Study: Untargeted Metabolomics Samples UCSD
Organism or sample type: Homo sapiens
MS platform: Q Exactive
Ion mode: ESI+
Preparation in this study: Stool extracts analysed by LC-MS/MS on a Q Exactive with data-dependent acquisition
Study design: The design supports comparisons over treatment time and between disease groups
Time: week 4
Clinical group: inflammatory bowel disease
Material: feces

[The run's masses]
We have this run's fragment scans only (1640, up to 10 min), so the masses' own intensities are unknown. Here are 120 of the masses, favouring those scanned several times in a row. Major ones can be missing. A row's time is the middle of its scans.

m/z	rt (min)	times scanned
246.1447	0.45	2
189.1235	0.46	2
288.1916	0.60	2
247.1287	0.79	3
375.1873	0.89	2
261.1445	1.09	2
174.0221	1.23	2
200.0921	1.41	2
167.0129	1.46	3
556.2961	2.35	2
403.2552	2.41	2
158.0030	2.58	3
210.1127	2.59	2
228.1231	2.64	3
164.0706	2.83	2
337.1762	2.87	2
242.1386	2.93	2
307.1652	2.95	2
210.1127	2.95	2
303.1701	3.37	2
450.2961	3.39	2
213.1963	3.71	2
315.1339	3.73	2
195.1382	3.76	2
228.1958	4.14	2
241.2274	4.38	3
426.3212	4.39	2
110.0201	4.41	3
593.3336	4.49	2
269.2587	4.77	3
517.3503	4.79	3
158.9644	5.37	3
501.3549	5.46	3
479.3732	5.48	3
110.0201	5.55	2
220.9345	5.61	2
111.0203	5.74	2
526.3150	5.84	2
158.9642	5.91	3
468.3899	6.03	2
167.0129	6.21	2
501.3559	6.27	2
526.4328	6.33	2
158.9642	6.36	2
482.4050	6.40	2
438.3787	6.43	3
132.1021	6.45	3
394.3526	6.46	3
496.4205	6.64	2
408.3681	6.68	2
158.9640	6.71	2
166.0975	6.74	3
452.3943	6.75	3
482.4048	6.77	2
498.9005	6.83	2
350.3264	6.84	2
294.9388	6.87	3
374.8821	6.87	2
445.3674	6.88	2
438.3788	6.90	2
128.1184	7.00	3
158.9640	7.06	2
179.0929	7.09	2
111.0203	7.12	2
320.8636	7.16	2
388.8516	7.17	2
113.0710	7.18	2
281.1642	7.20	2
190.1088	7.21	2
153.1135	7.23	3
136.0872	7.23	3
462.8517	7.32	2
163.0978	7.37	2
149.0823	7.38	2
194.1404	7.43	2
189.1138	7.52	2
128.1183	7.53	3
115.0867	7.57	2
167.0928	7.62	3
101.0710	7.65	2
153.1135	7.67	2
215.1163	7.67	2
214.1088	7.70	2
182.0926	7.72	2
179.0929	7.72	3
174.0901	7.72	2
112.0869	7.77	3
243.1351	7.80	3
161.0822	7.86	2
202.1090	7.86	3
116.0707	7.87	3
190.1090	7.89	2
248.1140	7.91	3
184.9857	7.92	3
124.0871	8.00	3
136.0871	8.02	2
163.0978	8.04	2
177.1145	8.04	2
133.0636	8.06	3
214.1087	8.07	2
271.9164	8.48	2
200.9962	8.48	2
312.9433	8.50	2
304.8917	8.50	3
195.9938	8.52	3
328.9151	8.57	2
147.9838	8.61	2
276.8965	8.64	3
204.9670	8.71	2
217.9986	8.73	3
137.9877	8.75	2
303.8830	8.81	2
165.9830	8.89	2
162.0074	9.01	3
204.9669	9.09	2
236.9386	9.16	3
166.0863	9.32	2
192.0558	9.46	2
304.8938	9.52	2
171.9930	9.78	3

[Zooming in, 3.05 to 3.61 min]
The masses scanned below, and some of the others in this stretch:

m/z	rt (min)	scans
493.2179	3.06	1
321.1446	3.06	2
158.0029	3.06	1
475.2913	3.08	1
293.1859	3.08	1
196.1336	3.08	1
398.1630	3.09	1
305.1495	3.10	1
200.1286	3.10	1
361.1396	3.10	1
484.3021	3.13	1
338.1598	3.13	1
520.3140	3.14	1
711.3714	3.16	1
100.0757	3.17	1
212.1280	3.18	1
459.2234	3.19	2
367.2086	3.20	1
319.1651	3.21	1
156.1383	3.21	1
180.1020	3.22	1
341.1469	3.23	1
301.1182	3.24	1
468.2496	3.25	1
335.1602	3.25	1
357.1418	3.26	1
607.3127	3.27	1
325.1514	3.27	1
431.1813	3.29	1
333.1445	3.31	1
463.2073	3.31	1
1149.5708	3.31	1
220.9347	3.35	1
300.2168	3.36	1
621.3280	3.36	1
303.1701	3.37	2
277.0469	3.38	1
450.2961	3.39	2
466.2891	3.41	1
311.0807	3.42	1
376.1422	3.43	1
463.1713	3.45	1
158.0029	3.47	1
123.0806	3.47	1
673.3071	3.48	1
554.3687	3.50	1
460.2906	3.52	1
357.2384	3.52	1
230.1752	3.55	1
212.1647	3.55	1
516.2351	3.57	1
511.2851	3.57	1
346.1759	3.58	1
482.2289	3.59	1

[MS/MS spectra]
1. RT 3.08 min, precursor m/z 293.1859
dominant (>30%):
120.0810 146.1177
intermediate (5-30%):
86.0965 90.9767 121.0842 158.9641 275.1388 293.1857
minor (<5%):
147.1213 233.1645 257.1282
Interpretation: C16H25N2O3+; most likely C16H24N2O3 as [M+H]+. No structure assigned. (p = 0.97).
Peaks: 86.0965 C5H12N+ | 120.0810 C8H10N+ | 146.1177 C7H16NO2+ | 233.1645 C14H21N2O+ (C2H4O2 lost) | 293.1857 precursor
Possible structures for C16H24N2O3 [M+H]+ (probability): COC(=O)C(CC(C)C)NC(=O)C(N)Cc1ccccc1 (0.46) | COC(=O)C(Cc1ccccc1)NC(=O)C(N)CC(C)C (0.07) | CCC(C)C(NC(=O)C(N)Cc1ccccc1)C(=O)OC (in silico) (0.03) | none of these (0.44)

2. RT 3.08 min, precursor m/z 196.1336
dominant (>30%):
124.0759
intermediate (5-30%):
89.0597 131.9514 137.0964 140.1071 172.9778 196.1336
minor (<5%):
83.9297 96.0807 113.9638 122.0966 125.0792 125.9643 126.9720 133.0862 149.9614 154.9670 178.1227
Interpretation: Ion formula probably C11H18NO2+. (p = 0.53).
Peaks: 124.0759 C7H10NO+ (C4H8O lost) | 137.0964 C9H13O+ (C2H5NO lost) | 140.1071 C8H14NO+ (C3H4O lost) | 196.1336 precursor

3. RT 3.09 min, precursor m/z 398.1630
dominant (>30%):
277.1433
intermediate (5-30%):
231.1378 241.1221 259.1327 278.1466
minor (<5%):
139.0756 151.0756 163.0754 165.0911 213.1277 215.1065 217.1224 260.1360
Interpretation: Candidate ion formulas, none certain: C19H28NO6S+ 0.39.

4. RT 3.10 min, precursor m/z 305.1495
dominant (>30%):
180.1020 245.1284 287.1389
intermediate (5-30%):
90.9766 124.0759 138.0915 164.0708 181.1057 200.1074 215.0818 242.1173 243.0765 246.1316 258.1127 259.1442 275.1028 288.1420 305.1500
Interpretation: C16H21N2O4+; most likely C16H20N2O4 as [M+H]+. No structure assigned. (p = 0.94).
Peaks: 124.0759 C7H10NO+ | 138.0915 C8H12NO+ | 164.0708 C9H10NO2+ | 180.1020 C10H14NO2+ | 200.1074 C13H14NO+ | 215.0818 C12H11N2O2+ (C4H10O2 lost) | 242.1173 C15H16NO2+ (CH5NO2 lost) | 243.0765 C13H11N2O3+ | 245.1284 C14H17N2O2+ (C2H4O2 lost) | 258.1127 C15H16NO3+ (CH5NO lost) | 259.1442 C15H19N2O2+ (CH2O2 lost) | 275.1028 C14H15N2O4+ (C2H6 lost) | 287.1389 C16H19N2O3+ (H2O lost) | 305.1500 precursor
Possible structures for C16H20N2O4 [M+H]+ (probability): CCC1=C(C=C2NC(=O)C(CCC(=O)O)=C2C)NC(=O)C1C (0.08) | CCC1C(=O)NC(C=C2NC(=O)C(CCC(=O)O)=C2C)=C1C (0.08) | none of these (0.84)

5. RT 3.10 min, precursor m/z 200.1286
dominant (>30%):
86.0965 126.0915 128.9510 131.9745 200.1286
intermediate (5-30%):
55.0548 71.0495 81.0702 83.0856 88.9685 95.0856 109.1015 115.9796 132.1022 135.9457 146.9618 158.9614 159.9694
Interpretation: Ion formula C10H18NO3+; adduct and structure open. (p = 0.97).
Peaks: 55.0548 C4H7+ | 71.0495 C4H7O+ | 81.0702 C6H9+ | 83.0856 C6H11+ | 86.0965 C5H12N+ | 95.0856 C7H11+ | 109.1015 C8H13+ (C2H5NO3 lost) | 126.0915 C7H12NO+ (C3H6O2 lost) | 132.1022 C6H14NO2+ (C4H4O lost) | 200.1286 precursor

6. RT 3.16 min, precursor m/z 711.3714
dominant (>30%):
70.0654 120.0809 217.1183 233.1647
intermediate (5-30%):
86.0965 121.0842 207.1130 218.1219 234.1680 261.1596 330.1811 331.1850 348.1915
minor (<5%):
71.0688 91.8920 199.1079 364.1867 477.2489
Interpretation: Ion formula C36H51N6O9+; adduct and structure open. (p = 1.00). Class: Polypeptides.
Peaks: 70.0654 C4H8N+ | 86.0965 C5H12N+ | 120.0809 C8H10N+ | 199.1079 C9H15N2O3+ | 207.1130 C11H15N2O2+ | 217.1183 C9H17N2O4+ | 233.1647 C14H21N2O+ | 261.1596 C15H21N2O2+ | 330.1811 C18H24N3O3+ | 348.1915 C18H26N3O4+ | 364.1867 C18H26N3O5+

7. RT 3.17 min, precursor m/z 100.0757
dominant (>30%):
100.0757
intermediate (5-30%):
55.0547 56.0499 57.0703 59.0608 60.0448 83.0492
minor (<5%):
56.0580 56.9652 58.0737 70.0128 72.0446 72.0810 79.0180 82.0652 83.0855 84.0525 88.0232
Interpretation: Ion formula C5H10NO+; adduct and structure open. (p = 1.00).
Peaks: 55.0547 C4H7+ (CH3NO lost) | 56.0499 C3H6N+ (C2H4O lost) | 57.0703 C4H9+ (HNCO lost) | 60.0448 C2H6NO+ (C3H4 lost) | 72.0810 C4H10N+ (CO lost) | 82.0652 C5H8N+ (H2O lost) | 83.0492 C5H7O+ (NH3 lost) | 100.0757 precursor

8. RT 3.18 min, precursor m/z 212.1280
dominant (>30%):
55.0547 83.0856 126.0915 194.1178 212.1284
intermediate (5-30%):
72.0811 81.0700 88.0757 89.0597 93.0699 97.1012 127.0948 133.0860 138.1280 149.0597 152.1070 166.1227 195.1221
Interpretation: Ion formula C11H18NO3+; adduct and structure open. (p = 1.00).
Peaks: 55.0547 C4H7+ | 72.0811 C4H10N+ | 81.0700 C6H9+ | 83.0856 C6H11+ | 88.0757 C4H10NO+ | 93.0699 C7H9+ | 97.1012 C7H13+ | 126.0915 C7H12NO+ (C4H6O2 lost) | 138.1280 C9H16N+ (C2H2O3 lost) | 149.0597 C9H9O2+ | 152.1070 C9H14NO+ (C2H4O2 lost) | 166.1227 C10H16NO+ (CH2O2 lost) | 194.1178 C11H16NO2+ (H2O lost) | 212.1284 precursor

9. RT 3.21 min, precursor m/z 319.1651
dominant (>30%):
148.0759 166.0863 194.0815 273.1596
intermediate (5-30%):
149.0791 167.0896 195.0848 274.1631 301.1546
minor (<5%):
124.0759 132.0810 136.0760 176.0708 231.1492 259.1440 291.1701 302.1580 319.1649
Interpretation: C17H23N2O4+; most likely C17H22N2O4 as [M+H]+. No structure assigned. (p = 0.96).
Peaks: 124.0759 C7H10NO+ | 148.0759 C9H10NO+ | 166.0863 C9H12NO2+ | 194.0815 C10H12NO3+ | 231.1492 C14H19N2O+ (C3H4O3 lost) | 273.1596 C16H21N2O2+ (CH2O2 lost) | 301.1546 C17H21N2O3+ (H2O lost) | 319.1649 precursor

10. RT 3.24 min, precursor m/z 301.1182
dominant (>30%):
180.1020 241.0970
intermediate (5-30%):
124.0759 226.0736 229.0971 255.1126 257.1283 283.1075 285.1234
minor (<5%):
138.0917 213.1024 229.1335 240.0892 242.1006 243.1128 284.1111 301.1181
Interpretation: Ion formula C16H17N2O4+; adduct and structure open. (p = 1.00).
Peaks: 124.0759 C7H10NO+ | 180.1020 C10H14NO2+ | 229.0971 C13H13N2O2+ (C3H4O2 lost) | 241.0970 C14H13N2O2+ (C2H4O2 lost) | 255.1126 C15H15N2O2+ (CH2O2 lost) | 257.1283 C15H17N2O2+ (CO2 lost) | 283.1075 C16H15N2O3+ (H2O lost) | 301.1181 precursor

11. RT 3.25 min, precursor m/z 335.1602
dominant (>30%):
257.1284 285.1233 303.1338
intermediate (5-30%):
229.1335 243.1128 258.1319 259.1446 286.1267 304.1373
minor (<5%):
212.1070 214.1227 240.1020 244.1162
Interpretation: C17H23N2O5+; most likely C17H22N2O5 as [M+H]+. No structure assigned. (p = 0.99).
Peaks: 229.1335 C14H17N2O+ | 243.1128 C14H15N2O2+ (C3H8O3 lost) | 257.1284 C15H17N2O2+ (C2H6O3 lost) | 259.1446 C15H19N2O2+ (C2H4O3 lost) | 285.1233 C16H17N2O3+ | 303.1338 C16H19N2O4+ (CH4O lost)

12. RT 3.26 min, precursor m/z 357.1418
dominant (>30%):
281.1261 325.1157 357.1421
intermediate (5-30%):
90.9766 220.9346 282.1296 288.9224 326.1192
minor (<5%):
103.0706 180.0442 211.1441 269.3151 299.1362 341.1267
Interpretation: Appears at about the same time as scan 11, and together they fit one molecule, C17H22N2O5, as [M+H]+ there and [M+Na]+ here. That would make the ion C17H22N2NaO5+.
Peaks: 281.1261 C15H18N2NaO2+ (C2H4O3 lost) | 299.1362 C15H20N2NaO3+ (C2H2O2 lost) | 325.1157 C16H18N2NaO4+ (CH4O lost) | 357.1421 precursor

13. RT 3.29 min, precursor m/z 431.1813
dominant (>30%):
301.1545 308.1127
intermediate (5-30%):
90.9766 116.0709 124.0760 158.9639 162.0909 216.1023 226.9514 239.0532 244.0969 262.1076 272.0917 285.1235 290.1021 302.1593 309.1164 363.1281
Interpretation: Fragments with one fitting formula: 124.0760 C7H10NO+, 116.0709 C5H10NO2+.

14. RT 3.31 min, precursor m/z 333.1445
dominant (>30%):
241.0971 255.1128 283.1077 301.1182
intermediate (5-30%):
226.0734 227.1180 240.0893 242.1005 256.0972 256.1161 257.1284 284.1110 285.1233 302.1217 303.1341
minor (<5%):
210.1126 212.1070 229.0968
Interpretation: C17H21N2O5+; most likely C17H20N2O5 as [M+H]+. No structure assigned. (p = 0.94).
Peaks: 227.1180 C14H15N2O+ | 241.0971 C14H13N2O2+ (C3H8O3 lost) | 255.1128 C15H15N2O2+ (C2H6O3 lost) | 256.0972 C15H14NO3+ (C2H7NO2 lost) | 257.1284 C15H17N2O2+ (C2H4O3 lost) | 283.1077 C16H15N2O3+ | 285.1233 C16H17N2O3+ (CH4O2 lost) | 301.1182 C16H17N2O4+ (CH4O lost) | 303.1341 C16H19N2O4+ (CH2O lost)

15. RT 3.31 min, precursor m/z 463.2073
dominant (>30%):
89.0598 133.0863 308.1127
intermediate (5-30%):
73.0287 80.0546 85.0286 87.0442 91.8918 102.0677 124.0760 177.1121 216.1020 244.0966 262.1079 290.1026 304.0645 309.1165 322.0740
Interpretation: Candidate ion formulas, none certain: C23H31N2O8+ 0.36. Fragments with one fitting formula: 133.0863 C6H13O3+, 124.0760 C7H10NO+, 89.0598 C4H9O2+, 87.0442 C4H7O2+, 85.0286 C4H5O2+, 73.0287 C3H5O2+. Commonly read as 133.0863 (polyethylene glycol unit), 89.0598 (polyethylene glycol unit), though other structures fit.

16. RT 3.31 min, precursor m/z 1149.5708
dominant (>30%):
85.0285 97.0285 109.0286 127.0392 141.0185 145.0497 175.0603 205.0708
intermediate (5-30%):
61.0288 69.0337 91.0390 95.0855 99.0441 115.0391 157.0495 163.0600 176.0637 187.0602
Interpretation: [M+H]+ of C55H88O25; a weak lead is CC(=O)OC1CC(C)(C)CC2C3=CCC4C5(C)CCC(OC6OC(C(=O)O)C(O)C(OC7OCC(O)C(O)C7OC7OC(CO)C(O)C(O)C7O)C6OC6OC(CO)C(O)C(O)C6O)C(C)(C)C5CCC4(C)C3(C)CC(O)C12CO or something close to it. (p = 0.51).
Peaks: 61.0288 C2H5O2+ | 69.0337 C4H5O+ | 85.0285 C4H5O2+ | 91.0390 C3H7O3+ | 95.0855 C7H11+ | 97.0285 C5H5O2+ | 99.0441 C5H7O2+ | 109.0286 C6H5O2+ | 115.0391 C5H7O3+ | 127.0392 C6H7O3+ | 141.0185 C6H5O4+ | 145.0497 C6H9O4+ | 157.0495 C7H9O4+ | 163.0600 C6H11O5+ | 175.0603 C7H11O5+ | 187.0602 C8H11O5+ | 205.0708 C8H13O6+

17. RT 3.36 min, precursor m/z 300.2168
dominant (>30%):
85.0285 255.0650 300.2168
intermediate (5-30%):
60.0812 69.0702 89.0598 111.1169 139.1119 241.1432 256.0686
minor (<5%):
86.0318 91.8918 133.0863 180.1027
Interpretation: [M+H]+ of CAR 9:1, C16H29NO4 (rule-based lipid annotation).
Peaks: 60.0812 C3H10N+ | 69.0702 C5H9+ | 85.0285 C4H5O2+ | 111.1169 C8H15+ | 139.1119 C9H15O+ | 241.1432 C13H21O4+ (C3H9N lost) | 300.2168 precursor

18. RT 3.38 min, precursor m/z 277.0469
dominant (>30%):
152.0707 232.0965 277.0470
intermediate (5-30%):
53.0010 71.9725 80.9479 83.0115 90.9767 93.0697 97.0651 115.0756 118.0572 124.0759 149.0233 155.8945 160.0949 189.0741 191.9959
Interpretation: Ion formula C15H10NaO4+; adduct and structure open. Another ion of the same compound would help confirm this.

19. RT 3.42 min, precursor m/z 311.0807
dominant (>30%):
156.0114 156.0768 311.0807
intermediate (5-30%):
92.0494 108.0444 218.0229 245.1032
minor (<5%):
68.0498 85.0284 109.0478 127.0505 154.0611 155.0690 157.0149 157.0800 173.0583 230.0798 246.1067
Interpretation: Putatively Sulfadimethoxine (C12H14N4O4S, [M+H]+): COc1cc(NS(=O)(=O)c2ccc(N)cc2)nc(OC)n1 Alternative with the same formula: Sulfadoxine (COc1ncnc(NS(=O)(=O)c2ccc(N)cc2)c1OC). Belongs to Benzenoids > Benzene and substituted derivatives.
Peaks: 92.0494 C6H6N+ | 108.0444 C6H6NO+ | 127.0505 C5H7N2O2+ | 154.0611 C6H8N3O2+ | 156.0114 C6H6NO2S+ | 156.0768 C6H10N3O2+ | 218.0229 C6H8N3O4S+ (C6H7N lost) | 245.1032 C12H13N4O2+ (H2O2S lost) | 311.0807 precursor

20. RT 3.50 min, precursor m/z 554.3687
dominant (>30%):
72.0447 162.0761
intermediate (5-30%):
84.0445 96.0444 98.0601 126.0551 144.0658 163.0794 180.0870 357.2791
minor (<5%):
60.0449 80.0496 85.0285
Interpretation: C30H52NO8+; most likely C30H51NO8 as [M+H]+. No structure assigned. (p = 0.90).
Peaks: 72.0447 C3H6NO+ | 84.0445 C4H6NO+ | 96.0444 C5H6NO+ | 98.0601 C5H8NO+ | 126.0551 C6H8NO2+ | 144.0658 C6H10NO3+ | 162.0761 C6H12NO4+ | 180.0870 C6H14NO5+ | 357.2791 C24H37O2+

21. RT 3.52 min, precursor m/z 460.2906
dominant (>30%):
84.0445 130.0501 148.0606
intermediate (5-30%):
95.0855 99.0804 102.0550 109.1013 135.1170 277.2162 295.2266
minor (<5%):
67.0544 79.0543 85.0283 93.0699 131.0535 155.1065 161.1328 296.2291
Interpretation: C23H42NO8+; most likely C23H41NO8 as [M+H]+. No structure assigned. (p = 0.93).
Peaks: 67.0544 C5H7+ | 84.0445 C4H6NO+ | 85.0283 C4H5O2+ | 95.0855 C7H11+ | 99.0804 C6H11O+ | 102.0550 C4H8NO2+ | 109.1013 C8H13+ | 130.0501 C5H8NO3+ | 135.1170 C10H15+ | 148.0606 C5H10NO4+ | 155.1065 C9H15O2+ | 277.2162 C18H29O2+ | 295.2266 C18H31O3+

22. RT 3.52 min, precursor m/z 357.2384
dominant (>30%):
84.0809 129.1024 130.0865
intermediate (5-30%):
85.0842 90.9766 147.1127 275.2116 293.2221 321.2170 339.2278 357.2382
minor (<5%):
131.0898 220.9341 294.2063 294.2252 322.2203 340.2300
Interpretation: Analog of FA 10:1 amide of lysine; mass difference +58.0055, +C2H2O2. Ion C18H33N2O5+, neutral C18H32N2O5. Treat the relationship as a lead only.
Peaks: 84.0809 C5H10N+ | 129.1024 C6H13N2O+ | 130.0865 C6H12NO2+ | 147.1127 C6H15N2O2+ | 294.2063 C17H28NO3+ (CH5NO2 lost) | 321.2170 C18H29N2O3+ (2 H2O lost) | 339.2278 C18H31N2O4+ (H2O lost) | 357.2382 precursor

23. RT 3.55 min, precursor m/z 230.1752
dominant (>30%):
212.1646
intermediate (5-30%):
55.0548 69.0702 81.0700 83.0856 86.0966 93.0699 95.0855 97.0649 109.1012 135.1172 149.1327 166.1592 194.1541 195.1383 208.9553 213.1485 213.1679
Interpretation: C12H24NO3+; most likely C12H23NO3 as [M+H]+. No structure assigned. (p = 0.94).
Peaks: 55.0548 C4H7+ | 69.0702 C5H9+ | 81.0700 C6H9+ | 83.0856 C6H11+ | 86.0966 C5H12N+ | 93.0699 C7H9+ | 95.0855 C7H11+ | 97.0649 C6H9O+ | 109.1012 C8H13+ | 135.1172 C10H15+ | 149.1327 C11H17+ | 166.1592 C11H20N+ (CH2O2 + H2O lost) | 194.1541 C12H20NO+ (2 H2O lost) | 195.1383 C12H19O2+ (H2O + NH3 lost) | 212.1646 C12H22NO2+ (H2O lost) | 213.1485 C12H21O3+ (NH3 lost)
Possible structures for C12H23NO3 [M+H]+ (probability): 12-amino-12-oxododecanoic acid, NC(=O)CCCCCCCCCCC(=O)O (in silico) (0.21) | none of these (0.79)

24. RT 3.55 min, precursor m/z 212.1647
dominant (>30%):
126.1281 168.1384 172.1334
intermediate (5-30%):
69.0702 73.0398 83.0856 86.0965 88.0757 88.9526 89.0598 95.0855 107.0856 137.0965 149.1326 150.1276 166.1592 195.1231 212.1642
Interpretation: Ion formula C12H22NO2+; adduct and structure open. (p = 0.95).
Peaks: 69.0702 C5H9+ | 83.0856 C6H11+ | 86.0965 C5H12N+ | 88.0757 C4H10NO+ | 95.0855 C7H11+ | 107.0856 C8H11+ | 126.1281 C8H16N+ (C4H6O2 lost) | 137.0965 C9H13O+ (C3H9NO lost) | 149.1326 C11H17+ (CH5NO2 lost) | 150.1276 C10H16N+ (C2H6O2 lost) | 166.1592 C11H20N+ (CH2O2 lost) | 168.1384 C10H18NO+ (C2H4O lost) | 172.1334 C9H18NO2+ (C3H4 lost) | 212.1642 precursor

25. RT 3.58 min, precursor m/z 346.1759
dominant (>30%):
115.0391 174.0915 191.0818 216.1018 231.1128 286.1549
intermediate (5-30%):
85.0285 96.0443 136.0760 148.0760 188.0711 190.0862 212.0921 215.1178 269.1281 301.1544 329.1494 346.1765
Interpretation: C18H24N3O4+; most likely C18H23N3O4 as [M+H]+. No structure assigned. (p = 0.85).
Peaks: 85.0285 C4H5O2+ | 96.0443 C5H6NO+ | 115.0391 C5H7O3+ | 136.0760 C8H10NO+ | 148.0760 C9H10NO+ | 174.0915 C11H12NO+ | 188.0711 C11H10NO2+ | 190.0862 C11H12NO2+ | 191.0818 C10H11N2O2+ | 212.0921 C10H14NO4+ | 215.1178 C13H15N2O+ | 216.1018 C13H14NO2+ | 231.1128 C13H15N2O2+ | 269.1281 C16H17N2O2+ (C2H7NO2 lost) | 286.1549 C16H20N3O2+ (C2H4O2 lost) | 301.1544 C17H21N2O3+ (CH3NO lost) | 329.1494 C18H21N2O4+ (NH3 lost) | 346.1765 precursor

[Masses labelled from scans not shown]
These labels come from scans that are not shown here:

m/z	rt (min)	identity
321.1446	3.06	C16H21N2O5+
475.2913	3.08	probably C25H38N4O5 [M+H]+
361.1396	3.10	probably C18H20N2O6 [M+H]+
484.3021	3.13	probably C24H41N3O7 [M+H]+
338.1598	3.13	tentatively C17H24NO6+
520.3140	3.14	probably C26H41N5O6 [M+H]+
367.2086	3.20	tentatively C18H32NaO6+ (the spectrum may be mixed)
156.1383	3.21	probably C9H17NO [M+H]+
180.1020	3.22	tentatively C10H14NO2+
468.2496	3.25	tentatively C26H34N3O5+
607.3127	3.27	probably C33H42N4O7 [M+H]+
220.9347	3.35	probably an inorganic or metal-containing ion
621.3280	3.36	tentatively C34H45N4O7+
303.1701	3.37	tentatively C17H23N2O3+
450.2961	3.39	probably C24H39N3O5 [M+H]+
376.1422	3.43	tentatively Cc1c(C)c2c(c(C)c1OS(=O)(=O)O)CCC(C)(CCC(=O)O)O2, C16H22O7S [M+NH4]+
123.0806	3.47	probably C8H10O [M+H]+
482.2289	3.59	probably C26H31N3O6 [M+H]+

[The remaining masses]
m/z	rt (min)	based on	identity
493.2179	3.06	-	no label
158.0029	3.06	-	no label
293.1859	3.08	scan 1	probably C16H24N2O3 [M+H]+
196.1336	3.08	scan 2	tentatively C11H18NO2+
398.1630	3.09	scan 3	no label
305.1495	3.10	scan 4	probably C16H20N2O4 [M+H]+
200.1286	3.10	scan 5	C10H18NO3+
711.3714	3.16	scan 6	C36H51N6O9+
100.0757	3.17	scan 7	C5H10NO+
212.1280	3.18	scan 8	C11H18NO3+
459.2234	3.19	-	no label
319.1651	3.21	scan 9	probably C17H22N2O4 [M+H]+
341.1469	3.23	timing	probably [M+Na]+ of the molecule that gives 319.1651 (C17H22N2O4)
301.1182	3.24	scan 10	C16H17N2O4+
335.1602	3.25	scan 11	probably C17H22N2O5 [M+H]+
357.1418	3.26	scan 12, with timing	probably [M+Na]+ of the molecule that gives 335.1602 (C17H22N2O5)
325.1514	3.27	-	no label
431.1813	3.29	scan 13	no label
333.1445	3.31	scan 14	probably C17H20N2O5 [M+H]+
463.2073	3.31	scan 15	no label
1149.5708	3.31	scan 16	tentatively CC(=O)OC1CC(C)(C)CC2C3=CCC4C5(C)CCC(OC6OC(C(=O)O)C(O)C(OC7OCC(O)C(O)C7OC7OC(CO)C(O)C(O)C7O)C6OC6OC(CO)C(O)C(O)C6O)C(C)(C)C5CCC4(C)C3(C)CC(O)C12CO or an isomer, C55H88O25 [M+H]+
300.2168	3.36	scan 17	CAR 9:1, C16H29NO4 [M+H]+
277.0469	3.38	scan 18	probably C15H10NaO4+
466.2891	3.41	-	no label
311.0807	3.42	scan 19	putatively Sulfadimethoxine or an isomer, C12H14N4O4S [M+H]+, often an added standard
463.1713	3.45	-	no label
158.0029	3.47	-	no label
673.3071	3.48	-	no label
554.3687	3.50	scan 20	probably C30H51NO8 [M+H]+
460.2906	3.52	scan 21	probably C23H41NO8 [M+H]+
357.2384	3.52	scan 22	C18H33N2O5+
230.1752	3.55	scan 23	probably C12H23NO3 [M+H]+
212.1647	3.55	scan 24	C12H22NO2+
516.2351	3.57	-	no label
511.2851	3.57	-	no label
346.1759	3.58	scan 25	probably C18H23N3O4 [M+H]+

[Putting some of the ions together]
- At 3.21 min, 2 masses probably come from one molecule, C17H22N2O4: 319.1651 [M+H]+ and 341.1469 [M+Na]+.
- At 3.25 min, 2 masses probably come from one molecule, C17H22N2O5: 335.1602 [M+H]+ and 357.1418 [M+Na]+.